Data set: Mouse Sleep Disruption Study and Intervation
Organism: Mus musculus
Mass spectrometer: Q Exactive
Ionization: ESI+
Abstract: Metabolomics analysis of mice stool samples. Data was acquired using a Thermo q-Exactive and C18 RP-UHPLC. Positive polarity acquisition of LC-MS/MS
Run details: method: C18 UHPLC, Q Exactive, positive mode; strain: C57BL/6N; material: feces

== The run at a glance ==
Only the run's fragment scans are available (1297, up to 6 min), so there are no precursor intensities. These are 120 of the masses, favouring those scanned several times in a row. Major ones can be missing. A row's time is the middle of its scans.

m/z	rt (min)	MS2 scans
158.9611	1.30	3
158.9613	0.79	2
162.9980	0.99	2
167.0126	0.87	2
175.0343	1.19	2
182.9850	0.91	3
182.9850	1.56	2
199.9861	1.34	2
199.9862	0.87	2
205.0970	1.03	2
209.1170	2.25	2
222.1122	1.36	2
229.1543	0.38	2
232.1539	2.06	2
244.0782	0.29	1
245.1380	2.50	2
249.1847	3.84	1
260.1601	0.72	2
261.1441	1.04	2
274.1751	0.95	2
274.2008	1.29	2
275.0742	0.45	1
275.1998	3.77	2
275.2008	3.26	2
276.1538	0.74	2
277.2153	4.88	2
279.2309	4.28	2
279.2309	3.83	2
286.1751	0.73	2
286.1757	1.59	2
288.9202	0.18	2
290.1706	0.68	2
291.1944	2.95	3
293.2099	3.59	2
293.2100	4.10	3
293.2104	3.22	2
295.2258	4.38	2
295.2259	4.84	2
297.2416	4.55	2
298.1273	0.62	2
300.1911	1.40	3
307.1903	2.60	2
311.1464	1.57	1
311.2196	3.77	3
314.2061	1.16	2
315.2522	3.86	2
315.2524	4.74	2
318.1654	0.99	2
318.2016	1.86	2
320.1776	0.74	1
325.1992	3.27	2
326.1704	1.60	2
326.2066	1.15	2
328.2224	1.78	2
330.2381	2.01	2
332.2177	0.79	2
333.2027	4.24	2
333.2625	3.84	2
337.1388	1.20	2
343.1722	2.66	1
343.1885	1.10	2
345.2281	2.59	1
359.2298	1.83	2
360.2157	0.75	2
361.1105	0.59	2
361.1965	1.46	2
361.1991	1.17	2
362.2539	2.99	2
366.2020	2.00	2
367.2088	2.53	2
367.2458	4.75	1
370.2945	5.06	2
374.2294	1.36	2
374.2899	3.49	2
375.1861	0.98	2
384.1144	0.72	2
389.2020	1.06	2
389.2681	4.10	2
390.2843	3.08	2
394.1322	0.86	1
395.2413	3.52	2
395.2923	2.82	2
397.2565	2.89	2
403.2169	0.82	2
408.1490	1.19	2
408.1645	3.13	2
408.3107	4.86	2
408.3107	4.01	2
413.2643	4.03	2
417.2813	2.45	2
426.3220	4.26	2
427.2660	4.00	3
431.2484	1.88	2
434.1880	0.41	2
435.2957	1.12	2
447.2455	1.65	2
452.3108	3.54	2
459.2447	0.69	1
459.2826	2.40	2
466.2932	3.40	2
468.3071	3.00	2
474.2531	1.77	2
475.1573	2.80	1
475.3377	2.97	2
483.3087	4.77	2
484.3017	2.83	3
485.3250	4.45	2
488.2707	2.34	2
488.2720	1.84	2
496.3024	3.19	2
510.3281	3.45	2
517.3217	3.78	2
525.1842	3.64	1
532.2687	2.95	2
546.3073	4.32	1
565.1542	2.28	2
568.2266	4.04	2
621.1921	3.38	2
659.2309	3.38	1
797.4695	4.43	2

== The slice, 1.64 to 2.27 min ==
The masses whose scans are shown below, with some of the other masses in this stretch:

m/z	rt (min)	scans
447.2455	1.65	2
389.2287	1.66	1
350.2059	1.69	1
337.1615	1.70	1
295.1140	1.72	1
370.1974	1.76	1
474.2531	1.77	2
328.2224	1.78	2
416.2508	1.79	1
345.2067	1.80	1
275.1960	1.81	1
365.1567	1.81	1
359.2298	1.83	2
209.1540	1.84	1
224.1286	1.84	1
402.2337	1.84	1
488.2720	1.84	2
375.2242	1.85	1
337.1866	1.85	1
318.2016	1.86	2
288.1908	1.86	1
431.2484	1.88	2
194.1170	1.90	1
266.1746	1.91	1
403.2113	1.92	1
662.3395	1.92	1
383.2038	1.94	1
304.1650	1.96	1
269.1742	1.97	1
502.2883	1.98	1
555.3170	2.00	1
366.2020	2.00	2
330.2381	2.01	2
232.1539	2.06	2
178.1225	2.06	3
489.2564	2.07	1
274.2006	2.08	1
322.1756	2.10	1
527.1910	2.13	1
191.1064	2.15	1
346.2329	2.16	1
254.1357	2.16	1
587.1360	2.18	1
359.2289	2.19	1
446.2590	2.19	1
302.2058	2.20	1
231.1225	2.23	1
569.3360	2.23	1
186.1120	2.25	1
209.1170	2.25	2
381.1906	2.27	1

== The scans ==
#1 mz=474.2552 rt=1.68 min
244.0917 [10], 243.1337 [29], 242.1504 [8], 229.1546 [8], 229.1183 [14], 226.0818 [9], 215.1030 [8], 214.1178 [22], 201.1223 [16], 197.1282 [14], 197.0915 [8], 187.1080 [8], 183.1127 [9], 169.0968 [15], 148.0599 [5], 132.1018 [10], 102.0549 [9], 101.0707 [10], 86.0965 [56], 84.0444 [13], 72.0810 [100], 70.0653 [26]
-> Tentative composition C20H36N5O8+. Estimated probability 0.51.
Peak formulas, by exact mass:
  70.0653: C4H8N+
  72.0810: C4H10N+
  84.0444: C4H6NO+
  86.0965: C5H12N+
  101.0707: C4H9N2O+
  102.0549: C4H8NO2+
  132.1018: C6H14NO2+
  148.0599: C5H10NO4+
  169.0968: C8H13N2O2+
  183.1127: C9H15N2O2+
  187.1080: C8H15N2O3+
  197.0915: C9H13N2O3+
  197.1282: C10H17N2O2+
  201.1223: C9H17N2O3+
  214.1178: C9H16N3O3+
  215.1030: C9H15N2O4+
  226.0818: C9H12N3O4+
  229.1183: C10H17N2O4+
  229.1546: C11H21N2O3+
  242.1504: C11H20N3O3+
  243.1337: C11H19N2O4+
  244.0917: C9H14N3O5+

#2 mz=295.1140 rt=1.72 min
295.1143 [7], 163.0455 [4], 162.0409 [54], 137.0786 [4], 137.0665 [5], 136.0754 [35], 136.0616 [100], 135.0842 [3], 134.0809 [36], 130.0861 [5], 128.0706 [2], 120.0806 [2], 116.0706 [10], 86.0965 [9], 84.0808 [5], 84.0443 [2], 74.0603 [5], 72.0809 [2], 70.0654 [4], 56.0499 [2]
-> C11H15N6O4+; most likely C11H14N6O4 as [M+H]+. No structure assigned. Estimated probability 0.96.
Peak formulas, by exact mass:
  70.0654: C4H8N+
  74.0603: C3H8NO+
  84.0808: C5H10N+
  86.0965: C5H12N+
  116.0706: C5H10NO2+
  130.0861: C6H12NO2+
  134.0809: C5H12NO3+
  136.0616: C5H6N5+
  136.0754: C8H10NO+
  162.0409: C6H4N5O+
  295.1143: precursor
Chance of each structure for C11H14N6O4 [M+H]+:
  21% COC(=O)C(NC(=O)Nc1ncnc2nc[nH]c12)C(C)O (in silico)
  79% something else

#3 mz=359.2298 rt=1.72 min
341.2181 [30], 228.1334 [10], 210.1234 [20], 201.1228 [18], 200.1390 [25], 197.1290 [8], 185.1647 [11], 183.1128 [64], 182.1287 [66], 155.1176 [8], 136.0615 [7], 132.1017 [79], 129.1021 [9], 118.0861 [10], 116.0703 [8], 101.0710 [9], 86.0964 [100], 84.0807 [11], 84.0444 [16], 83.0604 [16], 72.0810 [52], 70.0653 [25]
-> [M+H]+ of C16H30N4O5; a weak lead is Gln-Val-Leu, CC(C)CC(NC(=O)C(NC(=O)C(N)CCC(N)=O)C(C)C)C(=O)O or something close to it. Estimated probability 0.52.
Peak formulas, by exact mass:
  70.0653: C4H8N+
  72.0810: C4H10N+
  83.0604: C4H7N2+
  84.0444: C4H6NO+
  84.0807: C5H10N+
  86.0964: C5H12N+
  101.0710: C4H9N2O+
  116.0703: C5H10NO2+
  118.0861: C5H12NO2+
  129.1021: C6H13N2O+
  132.1017: C6H14NO2+
  136.0615: C4H10NO4+
  155.1176: C8H15N2O+
  182.1287: C9H16N3O+
  183.1128: C9H15N2O2+
  185.1647: C10H21N2O+
  197.1290: C10H17N2O2+
  200.1390: C9H18N3O2+
  201.1228: C9H17N2O3+
  210.1234: C10H16N3O2+
  228.1334: C10H18N3O3+
  341.2181: C16H29N4O4+
Chance of each structure for C16H30N4O5 [M+H]+:
  33% Gln-Val-Leu, CC(C)CC(NC(=O)C(NC(=O)C(N)CCC(N)=O)C(C)C)C(=O)O
  12% Gln-Val-Ile, CCC(C)C(NC(=O)C(NC(=O)C(N)CCC(N)=O)C(C)C)C(=O)O
  55% something else

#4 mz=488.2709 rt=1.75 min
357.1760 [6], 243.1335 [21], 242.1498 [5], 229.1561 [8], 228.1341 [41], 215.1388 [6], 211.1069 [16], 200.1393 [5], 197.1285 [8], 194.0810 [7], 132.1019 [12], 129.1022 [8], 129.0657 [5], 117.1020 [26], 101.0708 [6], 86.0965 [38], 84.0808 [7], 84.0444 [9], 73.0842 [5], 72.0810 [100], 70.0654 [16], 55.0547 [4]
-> C21H38N5O8+; most likely C21H37N5O8 as [M+H]+. No structure assigned. Estimated probability 0.90.
Peak formulas, by exact mass:
  55.0547: C4H7+
  70.0654: C4H8N+
  72.0810: C4H10N+
  84.0444: C4H6NO+
  84.0808: C5H10N+
  86.0965: C5H12N+
  101.0708: C4H9N2O+
  117.1020: C5H13N2O+
  129.0657: C5H9N2O2+
  129.1022: C6H13N2O+
  132.1019: C6H14NO2+
  194.0810: C10H12NO3+
  197.1285: C10H17N2O2+
  200.1393: C9H18N3O2+
  211.1069: C10H15N2O3+
  215.1388: C10H19N2O3+
  228.1341: C10H18N3O3+
  229.1561: C11H21N2O3+
  242.1498: C11H20N3O3+
  243.1335: C11H19N2O4+
  357.1760: C15H25N4O6+
Chance of each structure for C21H37N5O8 [M+H]+:
  9% CC(C)CC(NC(=O)C(CCC(=O)O)NC(=O)C(CCC(N)=O)NC(=O)C(N)C(C)C)C(=O)O (in silico)
  4% CCC(C)C(NC(=O)C(CCC(=O)O)NC(=O)C(CCC(N)=O)NC(=O)C(N)C(C)C)C(=O)O (in silico)
  87% something else

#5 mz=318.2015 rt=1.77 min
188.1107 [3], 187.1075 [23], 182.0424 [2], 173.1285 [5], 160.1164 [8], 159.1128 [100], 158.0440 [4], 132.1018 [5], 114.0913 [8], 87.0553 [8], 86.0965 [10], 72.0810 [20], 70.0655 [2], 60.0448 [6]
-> C14H28N3O5+; most likely C14H27N3O5 as [M+H]+. No structure assigned. Estimated probability 0.99. Likely class: Carboxylic acids and derivatives.
Peak formulas, by exact mass:
  60.0448: C2H6NO+
  72.0810: C4H10N+
  86.0965: C5H12N+
  87.0553: C3H7N2O+
  114.0913: C6H12NO+
  132.1018: C6H14NO2+
  159.1128: C7H15N2O2+
  173.1285: C8H17N2O2+
  187.1075: C8H15N2O3+
Chance of each structure for C14H27N3O5 [M+H]+:
  15% Ser-Val-Leu, CC(C)CC(NC(=O)C(NC(=O)C(N)CO)C(C)C)C(=O)O
  12% Ser-Val-Ile, CCC(C)C(NC(=O)C(NC(=O)C(N)CO)C(C)C)C(=O)O
  73% something else

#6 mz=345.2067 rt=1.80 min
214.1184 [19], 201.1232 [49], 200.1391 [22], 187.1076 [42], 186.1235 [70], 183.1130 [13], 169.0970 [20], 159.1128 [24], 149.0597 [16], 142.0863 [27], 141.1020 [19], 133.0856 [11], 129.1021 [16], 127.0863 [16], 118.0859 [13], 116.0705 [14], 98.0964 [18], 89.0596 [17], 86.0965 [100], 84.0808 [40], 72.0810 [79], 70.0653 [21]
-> Low-mass fragments fit 118.0859 C5H12NO2+, 116.0705 C5H10NO2+, 98.0964 C6H12N+, 89.0596 C4H9O2+, 86.0965 C5H12N+, 84.0808 C5H10N+, 72.0810 C4H10N+, 70.0653 C4H8N+. Commonly read as 89.0596 (polyethylene glycol unit), 86.0965 (leucine or isoleucine immonium), 84.0808 (lysine or pipecolate immonium), though other structures fit.

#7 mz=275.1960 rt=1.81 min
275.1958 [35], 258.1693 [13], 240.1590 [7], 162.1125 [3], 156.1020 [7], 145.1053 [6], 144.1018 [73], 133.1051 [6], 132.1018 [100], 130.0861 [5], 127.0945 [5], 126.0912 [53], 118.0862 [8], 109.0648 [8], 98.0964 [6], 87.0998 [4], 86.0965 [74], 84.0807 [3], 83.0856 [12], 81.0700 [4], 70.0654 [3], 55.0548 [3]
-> C13H27N2O4+; most likely C13H26N2O4 as [M+H]+. No structure assigned. Estimated probability 0.99. Likely class: Carboxylic acids and derivatives.
Peak formulas, by exact mass:
  81.0700: C6H9+
  83.0856: C6H11+
  86.0965: C5H12N+
  98.0964: C6H12N+
  109.0648: C7H9O+
  118.0862: C5H12NO2+
  126.0912: C7H12NO+
  130.0861: C6H12NO2+
  132.1018: C6H14NO2+
  144.1018: C7H14NO2+
  156.1020: C8H14NO2+
  240.1590: C13H22NO3+
  258.1693: C13H24NO4+
  275.1958: precursor

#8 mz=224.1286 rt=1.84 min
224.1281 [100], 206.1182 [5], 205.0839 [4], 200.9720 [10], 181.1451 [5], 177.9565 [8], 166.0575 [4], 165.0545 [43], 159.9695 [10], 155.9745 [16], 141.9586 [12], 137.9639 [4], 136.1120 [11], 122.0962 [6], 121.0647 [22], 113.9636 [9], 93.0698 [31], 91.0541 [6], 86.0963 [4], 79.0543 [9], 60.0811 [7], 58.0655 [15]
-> Ion formula C12H18NO3+; adduct and structure open. Estimated probability 0.95.
Peak formulas, by exact mass:
  58.0655: C3H8N+
  60.0811: C3H10N+
  79.0543: C6H7+
  86.0963: C5H12N+
  91.0541: C7H7+
  93.0698: C7H9+
  121.0647: C8H9O+
  122.0962: C8H12N+
  136.1120: C9H14N+
  165.0545: C9H9O3+
  206.1182: C12H16NO2+
  224.1281: precursor

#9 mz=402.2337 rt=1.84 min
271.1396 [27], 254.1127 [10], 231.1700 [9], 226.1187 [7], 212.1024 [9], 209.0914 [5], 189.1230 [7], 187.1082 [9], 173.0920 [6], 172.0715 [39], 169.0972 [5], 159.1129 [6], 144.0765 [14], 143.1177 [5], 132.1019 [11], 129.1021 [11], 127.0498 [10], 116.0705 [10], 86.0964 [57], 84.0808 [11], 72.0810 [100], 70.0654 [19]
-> C17H32N5O6+; most likely C17H31N5O6 as [M+H]+. No structure assigned. Estimated probability 0.96.
Peak formulas, by exact mass:
  70.0654: C4H8N+
  72.0810: C4H10N+
  84.0808: C5H10N+
  86.0964: C5H12N+
  116.0705: C5H10NO2+
  127.0498: C5H7N2O2+
  129.1021: C6H13N2O+
  132.1019: C6H14NO2+
  143.1177: C7H15N2O+
  144.0765: C5H10N3O2+
  159.1129: C7H15N2O2+
  169.0972: C8H13N2O2+
  172.0715: C6H10N3O3+
  173.0920: C7H13N2O3+
  187.1082: C8H15N2O3+
  189.1230: C8H17N2O3+
  209.0914: C10H13N2O3+
  212.1024: C9H14N3O3+
  226.1187: C10H16N3O3+
  231.1700: C11H23N2O3+
  254.1127: C11H16N3O4+
  271.1396: C11H19N4O4+

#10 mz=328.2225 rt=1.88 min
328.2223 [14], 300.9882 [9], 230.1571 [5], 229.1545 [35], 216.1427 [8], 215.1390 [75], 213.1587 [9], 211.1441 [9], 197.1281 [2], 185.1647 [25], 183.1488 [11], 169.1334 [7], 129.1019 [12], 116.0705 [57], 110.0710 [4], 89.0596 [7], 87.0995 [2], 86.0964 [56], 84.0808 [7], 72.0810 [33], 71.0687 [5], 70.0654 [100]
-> C16H30N3O4+; most likely C16H29N3O4 as [M+H]+. No structure assigned. Estimated probability 0.98. Likely class: Carboxylic acids and derivatives.
Peak formulas, by exact mass:
  70.0654: C4H8N+
  72.0810: C4H10N+
  84.0808: C5H10N+
  86.0964: C5H12N+
  110.0710: C5H8N3+
  116.0705: C5H10NO2+
  129.1019: C6H13N2O+
  169.1334: C9H17N2O+
  183.1488: C10H19N2O+
  185.1647: C10H21N2O+
  211.1441: C11H19N2O2+
  213.1587: C11H21N2O2+
  215.1390: C10H19N2O3+
  229.1545: C11H21N2O3+
  328.2223: precursor
Chance of each structure for C16H29N3O4 [M+H]+:
  14% Ile-Val-Pro, CCC(C)C(N)C(=O)NC(C(=O)N1CCCC1C(=O)O)C(C)C
  6% Leu-Val-Pro, CC(C)CC(N)C(=O)NC(C(=O)N1CCCC1C(=O)O)C(C)C
  6% Val-Ile-Pro, CCC(C)C(NC(=O)C(N)C(C)C)C(=O)N1CCCC1C(=O)O
  74% something else

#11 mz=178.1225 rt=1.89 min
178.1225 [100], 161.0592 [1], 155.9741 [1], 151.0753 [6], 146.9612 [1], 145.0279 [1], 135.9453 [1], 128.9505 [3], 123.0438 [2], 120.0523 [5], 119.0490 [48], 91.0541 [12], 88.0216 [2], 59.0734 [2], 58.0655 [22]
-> Ion formula C11H16NO+; adduct and structure open. Estimated probability 1.00.
Peak formulas, by exact mass:
  58.0655: C3H8N+
  91.0541: C7H7+
  119.0490: C8H7O+
  178.1225: precursor
Chance of each structure for C11H16NO [M]+:
  34% (3-formylphenyl)methyl-trimethylazanium, C[N+](C)(C)Cc1cccc(C=O)c1
  27% (2-formylphenyl)methyl-trimethylazanium, C[N+](C)(C)Cc1ccccc1C=O
  16% trimethyl(phenacyl)azanium, C[N+](C)(C)CC(=O)c1ccccc1
  4% (4-formylphenyl)methyl-trimethylazanium, C[N+](C)(C)Cc1ccc(C=O)cc1
  19% something else

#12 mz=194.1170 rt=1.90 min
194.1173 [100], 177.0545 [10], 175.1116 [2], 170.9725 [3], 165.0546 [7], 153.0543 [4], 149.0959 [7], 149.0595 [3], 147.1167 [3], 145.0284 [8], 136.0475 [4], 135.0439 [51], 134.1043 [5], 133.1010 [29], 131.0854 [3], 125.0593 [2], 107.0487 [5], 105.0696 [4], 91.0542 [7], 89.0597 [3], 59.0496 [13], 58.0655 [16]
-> Ion formula C11H16NO2+; adduct and structure open. Estimated probability 1.00.
Peak formulas, by exact mass:
  58.0655: C3H8N+
  59.0496: C3H7O+
  91.0542: C7H7+
  105.0696: C8H9+
  107.0487: C7H7O+
  131.0854: C10H11+
  133.1010: C10H13+
  135.0439: C8H7O2+
  149.0595: C9H9O2+
  149.0959: C10H13O+
  194.1173: precursor

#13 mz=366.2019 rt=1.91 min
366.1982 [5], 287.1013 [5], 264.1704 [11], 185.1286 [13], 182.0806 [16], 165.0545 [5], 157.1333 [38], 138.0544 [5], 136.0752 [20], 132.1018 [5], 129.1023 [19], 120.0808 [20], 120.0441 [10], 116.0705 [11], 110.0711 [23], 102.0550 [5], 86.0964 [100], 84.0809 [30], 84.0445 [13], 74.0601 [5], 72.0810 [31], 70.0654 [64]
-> [M+H]+ of C18H27N3O5; a weak lead is Leu-Ala-Tyr, CC(C)CC(N)C(=O)NC(C)C(=O)NC(Cc1ccc(O)cc1)C(=O)O or something close to it. Estimated probability 0.51. Likely class: Polypeptides.
Peak formulas, by exact mass:
  70.0654: C4H8N+
  72.0810: C4H10N+
  74.0601: C3H8NO+
  84.0445: C4H6NO+
  84.0809: C5H10N+
  86.0964: C5H12N+
  102.0550: C4H8NO2+
  110.0711: C5H8N3+
  116.0705: C5H10NO2+
  120.0441: C7H6NO+
  120.0808: C8H10N+
  129.1023: C6H13N2O+
  132.1018: C6H14NO2+
  136.0752: C8H10NO+
  138.0544: C7H8NO2+
  157.1333: C8H17N2O+
  165.0545: C9H9O3+
  182.0806: C9H12NO3+
  185.1286: C9H17N2O2+
  264.1704: C14H22N3O2+
  366.1982: precursor

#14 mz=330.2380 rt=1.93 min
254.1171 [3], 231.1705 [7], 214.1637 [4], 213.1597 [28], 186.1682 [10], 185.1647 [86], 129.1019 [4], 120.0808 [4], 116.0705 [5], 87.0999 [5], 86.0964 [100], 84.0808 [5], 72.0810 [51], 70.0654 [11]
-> C16H32N3O4+; most likely C16H31N3O4 as [M+H]+. No structure assigned. Estimated probability 1.00. Likely class: Polypeptides.
Peak formulas, by exact mass:
  70.0654: C4H8N+
  72.0810: C4H10N+
  84.0808: C5H10N+
  86.0964: C5H12N+
  116.0705: C5H10NO2+
  129.1019: C6H13N2O+
  185.1647: C10H21N2O+
  213.1597: C11H21N2O2+
  231.1705: C11H23N2O3+
Chance of each structure for C16H31N3O4 [M+H]+:
  11% Leu-Val-Val, CC(C)CC(N)C(=O)NC(C(=O)NC(C(=O)O)C(C)C)C(C)C
  5% Ile-Val-Val, CCC(C)C(N)C(=O)NC(C(=O)NC(C(=O)O)C(C)C)C(C)C
  5% Val-Ile-Val, CCC(C)C(NC(=O)C(N)C(C)C)C(=O)NC(C(=O)O)C(C)C
  3% Val-Leu-Val, CC(C)CC(NC(=O)C(N)C(C)C)C(=O)NC(C(=O)O)C(C)C
  76% something else

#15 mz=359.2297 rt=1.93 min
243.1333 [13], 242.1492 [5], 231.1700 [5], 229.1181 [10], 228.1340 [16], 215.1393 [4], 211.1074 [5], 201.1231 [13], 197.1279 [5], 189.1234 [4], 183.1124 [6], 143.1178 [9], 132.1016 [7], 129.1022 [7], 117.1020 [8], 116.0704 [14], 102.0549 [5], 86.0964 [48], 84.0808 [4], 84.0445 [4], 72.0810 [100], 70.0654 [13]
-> C16H31N4O5+; most likely C16H30N4O5 as [M+H]+. No structure assigned. Estimated probability 0.94.
Peak formulas, by exact mass:
  70.0654: C4H8N+
  72.0810: C4H10N+
  84.0808: C5H10N+
  86.0964: C5H12N+
  102.0549: C4H8NO2+
  116.0704: C5H10NO2+
  117.1020: C5H13N2O+
  129.1022: C6H13N2O+
  132.1016: C6H14NO2+
  143.1178: C7H15N2O+
  183.1124: C9H15N2O2+
  189.1234: C8H17N2O3+
  197.1279: C10H17N2O2+
  201.1231: C9H17N2O3+
  211.1074: C10H15N2O3+
  215.1393: C10H19N2O3+
  228.1340: C10H18N3O3+
  229.1181: C10H17N2O4+
  231.1700: C11H23N2O3+
  242.1492: C11H20N3O3+
  243.1333: C11H19N2O4+

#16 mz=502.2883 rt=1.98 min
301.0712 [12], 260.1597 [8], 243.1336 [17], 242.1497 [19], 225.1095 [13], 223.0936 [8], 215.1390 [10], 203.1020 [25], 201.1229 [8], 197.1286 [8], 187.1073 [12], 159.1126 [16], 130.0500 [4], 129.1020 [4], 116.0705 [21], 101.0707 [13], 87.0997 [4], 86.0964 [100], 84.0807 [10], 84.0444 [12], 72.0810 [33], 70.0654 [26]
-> C22H40N5O8+; most likely C22H39N5O8 as [M+H]+. No structure assigned. Estimated probability 0.96.
Peak formulas, by exact mass:
  70.0654: C4H8N+
  72.0810: C4H10N+
  84.0444: C4H6NO+
  84.0807: C5H10N+
  86.0964: C5H12N+
  101.0707: C4H9N2O+
  116.0705: C5H10NO2+
  159.1126: C7H15N2O2+
  187.1073: C8H15N2O3+
  197.1286: C10H17N2O2+
  201.1229: C9H17N2O3+
  203.1020: C8H15N2O4+
  215.1390: C10H19N2O3+
  223.0936: C7H15N2O6+
  225.1095: C7H17N2O6+
  242.1497: C11H20N3O3+
  243.1336: C11H19N2O4+
  260.1597: C11H22N3O4+

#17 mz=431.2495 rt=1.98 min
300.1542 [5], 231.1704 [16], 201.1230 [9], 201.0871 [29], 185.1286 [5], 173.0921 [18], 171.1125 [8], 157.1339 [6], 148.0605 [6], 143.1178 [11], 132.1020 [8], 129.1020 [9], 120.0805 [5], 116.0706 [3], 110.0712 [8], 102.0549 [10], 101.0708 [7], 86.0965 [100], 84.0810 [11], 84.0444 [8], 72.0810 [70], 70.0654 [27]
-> [M+H]+ of C19H34N4O7; a weak lead is CCC(C)C(N)C(=O)NC(C)C(=O)NC(C(=O)NC(CCC(=O)O)C(=O)O)C(C)C or something close to it. Estimated probability 0.51.
Peak formulas, by exact mass:
  70.0654: C4H8N+
  72.0810: C4H10N+
  84.0444: C4H6NO+
  84.0810: C5H10N+
  86.0965: C5H12N+
  101.0708: C4H9N2O+
  102.0549: C4H8NO2+
  110.0712: C5H8N3+
  120.0805: C8H10N+
  129.1020: C6H13N2O+
  132.1020: C6H14NO2+
  143.1178: C7H15N2O+
  148.0605: C5H10NO4+
  157.1339: C8H17N2O+
  171.1125: C8H15N2O2+
  173.0921: C7H13N2O3+
  185.1286: C9H17N2O2+
  201.0871: C8H13N2O4+
  201.1230: C9H17N2O3+
  231.1704: C11H23N2O3+
  300.1542: C13H22N3O5+

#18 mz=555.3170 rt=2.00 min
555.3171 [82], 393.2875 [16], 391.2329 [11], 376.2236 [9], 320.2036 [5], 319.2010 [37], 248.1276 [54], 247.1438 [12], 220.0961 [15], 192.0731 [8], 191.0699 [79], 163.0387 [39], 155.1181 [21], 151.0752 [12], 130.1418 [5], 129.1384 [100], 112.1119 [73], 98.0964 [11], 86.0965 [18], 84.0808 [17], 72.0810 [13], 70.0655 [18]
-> C30H43N4O6+; most likely C30H42N4O6 as [M+H]+. No structure assigned. Estimated probability 0.95.
Peak formulas, by exact mass:
  70.0655: C4H8N+
  72.0810: C4H10N+
  84.0808: C5H10N+
  86.0965: C5H12N+
  98.0964: C6H12N+
  112.1119: C7H14N+
  129.1384: C7H17N2+
  151.0752: C9H11O2+
  155.1181: C8H15N2O+
  163.0387: C9H7O3+
  191.0699: C11H11O3+
  220.0961: C12H14NO3+
  247.1438: C14H19N2O2+
  248.1276: C14H18NO3+
  319.2010: C18H27N2O3+
  376.2236: C20H30N3O4+
  391.2329: C20H31N4O4+
  555.3171: precursor

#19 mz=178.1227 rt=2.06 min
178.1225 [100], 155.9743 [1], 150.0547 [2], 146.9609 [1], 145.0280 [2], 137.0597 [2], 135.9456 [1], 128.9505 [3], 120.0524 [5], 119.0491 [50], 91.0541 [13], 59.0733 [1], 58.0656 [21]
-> Likely trimethyl(phenacyl)azanium, C[N+](C)(C)CC(=O)c1ccccc1 (C11H16NO, [M]+). A better scan would help confirm this. Estimated probability 0.71.
Peak formulas, by exact mass:
  58.0656: C3H8N+ dimethyliminium
  91.0541: C7H7+
  119.0491: C8H7O+
  178.1225: precursor
Chance of each structure for C11H16NO [M]+:
  71% trimethyl(phenacyl)azanium, C[N+](C)(C)CC(=O)c1ccccc1
  29% something else

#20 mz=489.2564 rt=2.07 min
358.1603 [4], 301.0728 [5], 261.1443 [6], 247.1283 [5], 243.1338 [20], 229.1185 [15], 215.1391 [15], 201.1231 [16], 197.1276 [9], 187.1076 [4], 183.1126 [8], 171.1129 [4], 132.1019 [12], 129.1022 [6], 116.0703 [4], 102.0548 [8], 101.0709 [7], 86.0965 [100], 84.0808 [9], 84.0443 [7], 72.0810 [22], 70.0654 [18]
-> C21H37N4O9+; most likely C21H36N4O9 as [M+H]+. No structure assigned. Estimated probability 0.90. Likely class: Polypeptides.
Peak formulas, by exact mass:
  70.0654: C4H8N+
  72.0810: C4H10N+
  84.0443: C4H6NO+
  84.0808: C5H10N+
  86.0965: C5H12N+
  101.0709: C4H9N2O+
  102.0548: C4H8NO2+
  116.0703: C5H10NO2+
  129.1022: C6H13N2O+
  132.1019: C6H14NO2+
  171.1129: C8H15N2O2+
  183.1126: C9H15N2O2+
  187.1076: C8H15N2O3+
  197.1276: C10H17N2O2+
  201.1231: C9H17N2O3+
  215.1391: C10H19N2O3+
  229.1185: C10H17N2O4+
  243.1338: C11H19N2O4+
  247.1283: C10H19N2O5+
  261.1443: C11H21N2O5+
  358.1603: C15H24N3O7+

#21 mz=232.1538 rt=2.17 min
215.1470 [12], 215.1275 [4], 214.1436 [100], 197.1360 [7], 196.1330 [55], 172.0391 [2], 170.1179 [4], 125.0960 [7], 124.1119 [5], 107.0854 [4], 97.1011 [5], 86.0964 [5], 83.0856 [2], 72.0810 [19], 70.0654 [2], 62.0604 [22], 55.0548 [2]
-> Ion formula C11H22NO4+; adduct and structure open. Estimated probability 0.99.
Peak formulas, by exact mass:
  62.0604: C2H8NO+
  72.0810: C4H10N+
  86.0964: C5H12N+
  97.1011: C7H13+
  124.1119: C8H14N+
  125.0960: C8H13O+
  196.1330: C11H18NO2+
  214.1436: C11H20NO3+

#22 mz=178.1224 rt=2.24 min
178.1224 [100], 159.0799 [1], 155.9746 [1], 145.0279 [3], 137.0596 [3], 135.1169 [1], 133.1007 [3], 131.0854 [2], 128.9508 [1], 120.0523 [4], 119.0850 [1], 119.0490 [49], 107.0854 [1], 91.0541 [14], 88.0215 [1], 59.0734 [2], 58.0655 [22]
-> Ion formula C11H16NO+; adduct and structure open. Estimated probability 1.00.
Peak formulas, by exact mass:
  58.0655: C3H8N+
  91.0541: C7H7+
  119.0490: C8H7O+
  133.1007: C10H13+
  178.1224: precursor
Chance of each structure for C11H16NO [M]+:
  34% (3-formylphenyl)methyl-trimethylazanium, C[N+](C)(C)Cc1cccc(C=O)c1
  27% (2-formylphenyl)methyl-trimethylazanium, C[N+](C)(C)Cc1ccccc1C=O
  16% trimethyl(phenacyl)azanium, C[N+](C)(C)CC(=O)c1ccccc1
  4% (4-formylphenyl)methyl-trimethylazanium, C[N+](C)(C)Cc1ccc(C=O)cc1
  19% something else

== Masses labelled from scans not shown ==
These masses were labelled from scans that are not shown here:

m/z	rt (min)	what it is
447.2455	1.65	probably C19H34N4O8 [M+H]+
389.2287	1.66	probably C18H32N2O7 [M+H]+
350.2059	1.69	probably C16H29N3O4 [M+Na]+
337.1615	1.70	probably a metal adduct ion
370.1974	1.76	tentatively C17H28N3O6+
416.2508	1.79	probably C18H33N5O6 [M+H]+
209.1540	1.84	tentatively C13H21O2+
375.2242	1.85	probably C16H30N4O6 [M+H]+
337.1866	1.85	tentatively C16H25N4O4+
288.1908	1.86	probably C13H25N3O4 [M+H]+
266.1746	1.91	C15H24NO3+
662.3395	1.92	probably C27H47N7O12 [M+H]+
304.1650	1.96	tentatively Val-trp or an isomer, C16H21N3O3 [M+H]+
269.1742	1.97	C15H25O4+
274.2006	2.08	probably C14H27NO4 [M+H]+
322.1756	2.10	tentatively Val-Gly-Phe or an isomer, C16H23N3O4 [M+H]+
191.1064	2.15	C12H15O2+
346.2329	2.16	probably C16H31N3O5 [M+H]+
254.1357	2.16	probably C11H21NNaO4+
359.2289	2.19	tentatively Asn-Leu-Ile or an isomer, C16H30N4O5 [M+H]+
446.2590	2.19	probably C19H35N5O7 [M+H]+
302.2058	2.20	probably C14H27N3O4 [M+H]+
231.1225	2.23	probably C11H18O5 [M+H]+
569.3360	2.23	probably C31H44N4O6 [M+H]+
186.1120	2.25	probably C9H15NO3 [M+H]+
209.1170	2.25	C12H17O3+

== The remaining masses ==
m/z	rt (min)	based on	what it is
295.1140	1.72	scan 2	probably C11H14N6O4 [M+H]+
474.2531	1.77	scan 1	tentatively C20H36N5O8+
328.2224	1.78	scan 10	probably C16H29N3O4 [M+H]+
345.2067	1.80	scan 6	not assigned
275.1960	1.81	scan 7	probably C13H26N2O4 [M+H]+
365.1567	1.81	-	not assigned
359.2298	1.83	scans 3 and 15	tentatively Gln-Val-Leu or an isomer, C16H30N4O5 [M+H]+
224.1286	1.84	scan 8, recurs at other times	C12H18NO3+ (perhaps background, or a peak's tail)
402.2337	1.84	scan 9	probably C17H31N5O6 [M+H]+
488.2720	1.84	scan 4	probably C21H37N5O8 [M+H]+
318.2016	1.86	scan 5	probably C14H27N3O5 [M+H]+
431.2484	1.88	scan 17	tentatively CCC(C)C(N)C(=O)NC(C)C(=O)NC(C(=O)NC(CCC(=O)O)C(=O)O)C(C)C or an isomer, C19H34N4O7 [M+H]+
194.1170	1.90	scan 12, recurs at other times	C11H16NO2+ (perhaps background, or a peak's tail)
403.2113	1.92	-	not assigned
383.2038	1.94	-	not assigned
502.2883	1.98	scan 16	probably C22H39N5O8 [M+H]+
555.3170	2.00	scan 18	probably C30H42N4O6 [M+H]+
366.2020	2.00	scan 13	tentatively Leu-Ala-Tyr or an isomer, C18H27N3O5 [M+H]+
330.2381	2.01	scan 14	probably C16H31N3O4 [M+H]+
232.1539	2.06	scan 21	C11H22NO4+
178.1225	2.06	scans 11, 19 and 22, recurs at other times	likely trimethyl(phenacyl)azanium, C11H16NO [M]+ (perhaps background, or a peak's tail)
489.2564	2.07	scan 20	probably C21H36N4O9 [M+H]+
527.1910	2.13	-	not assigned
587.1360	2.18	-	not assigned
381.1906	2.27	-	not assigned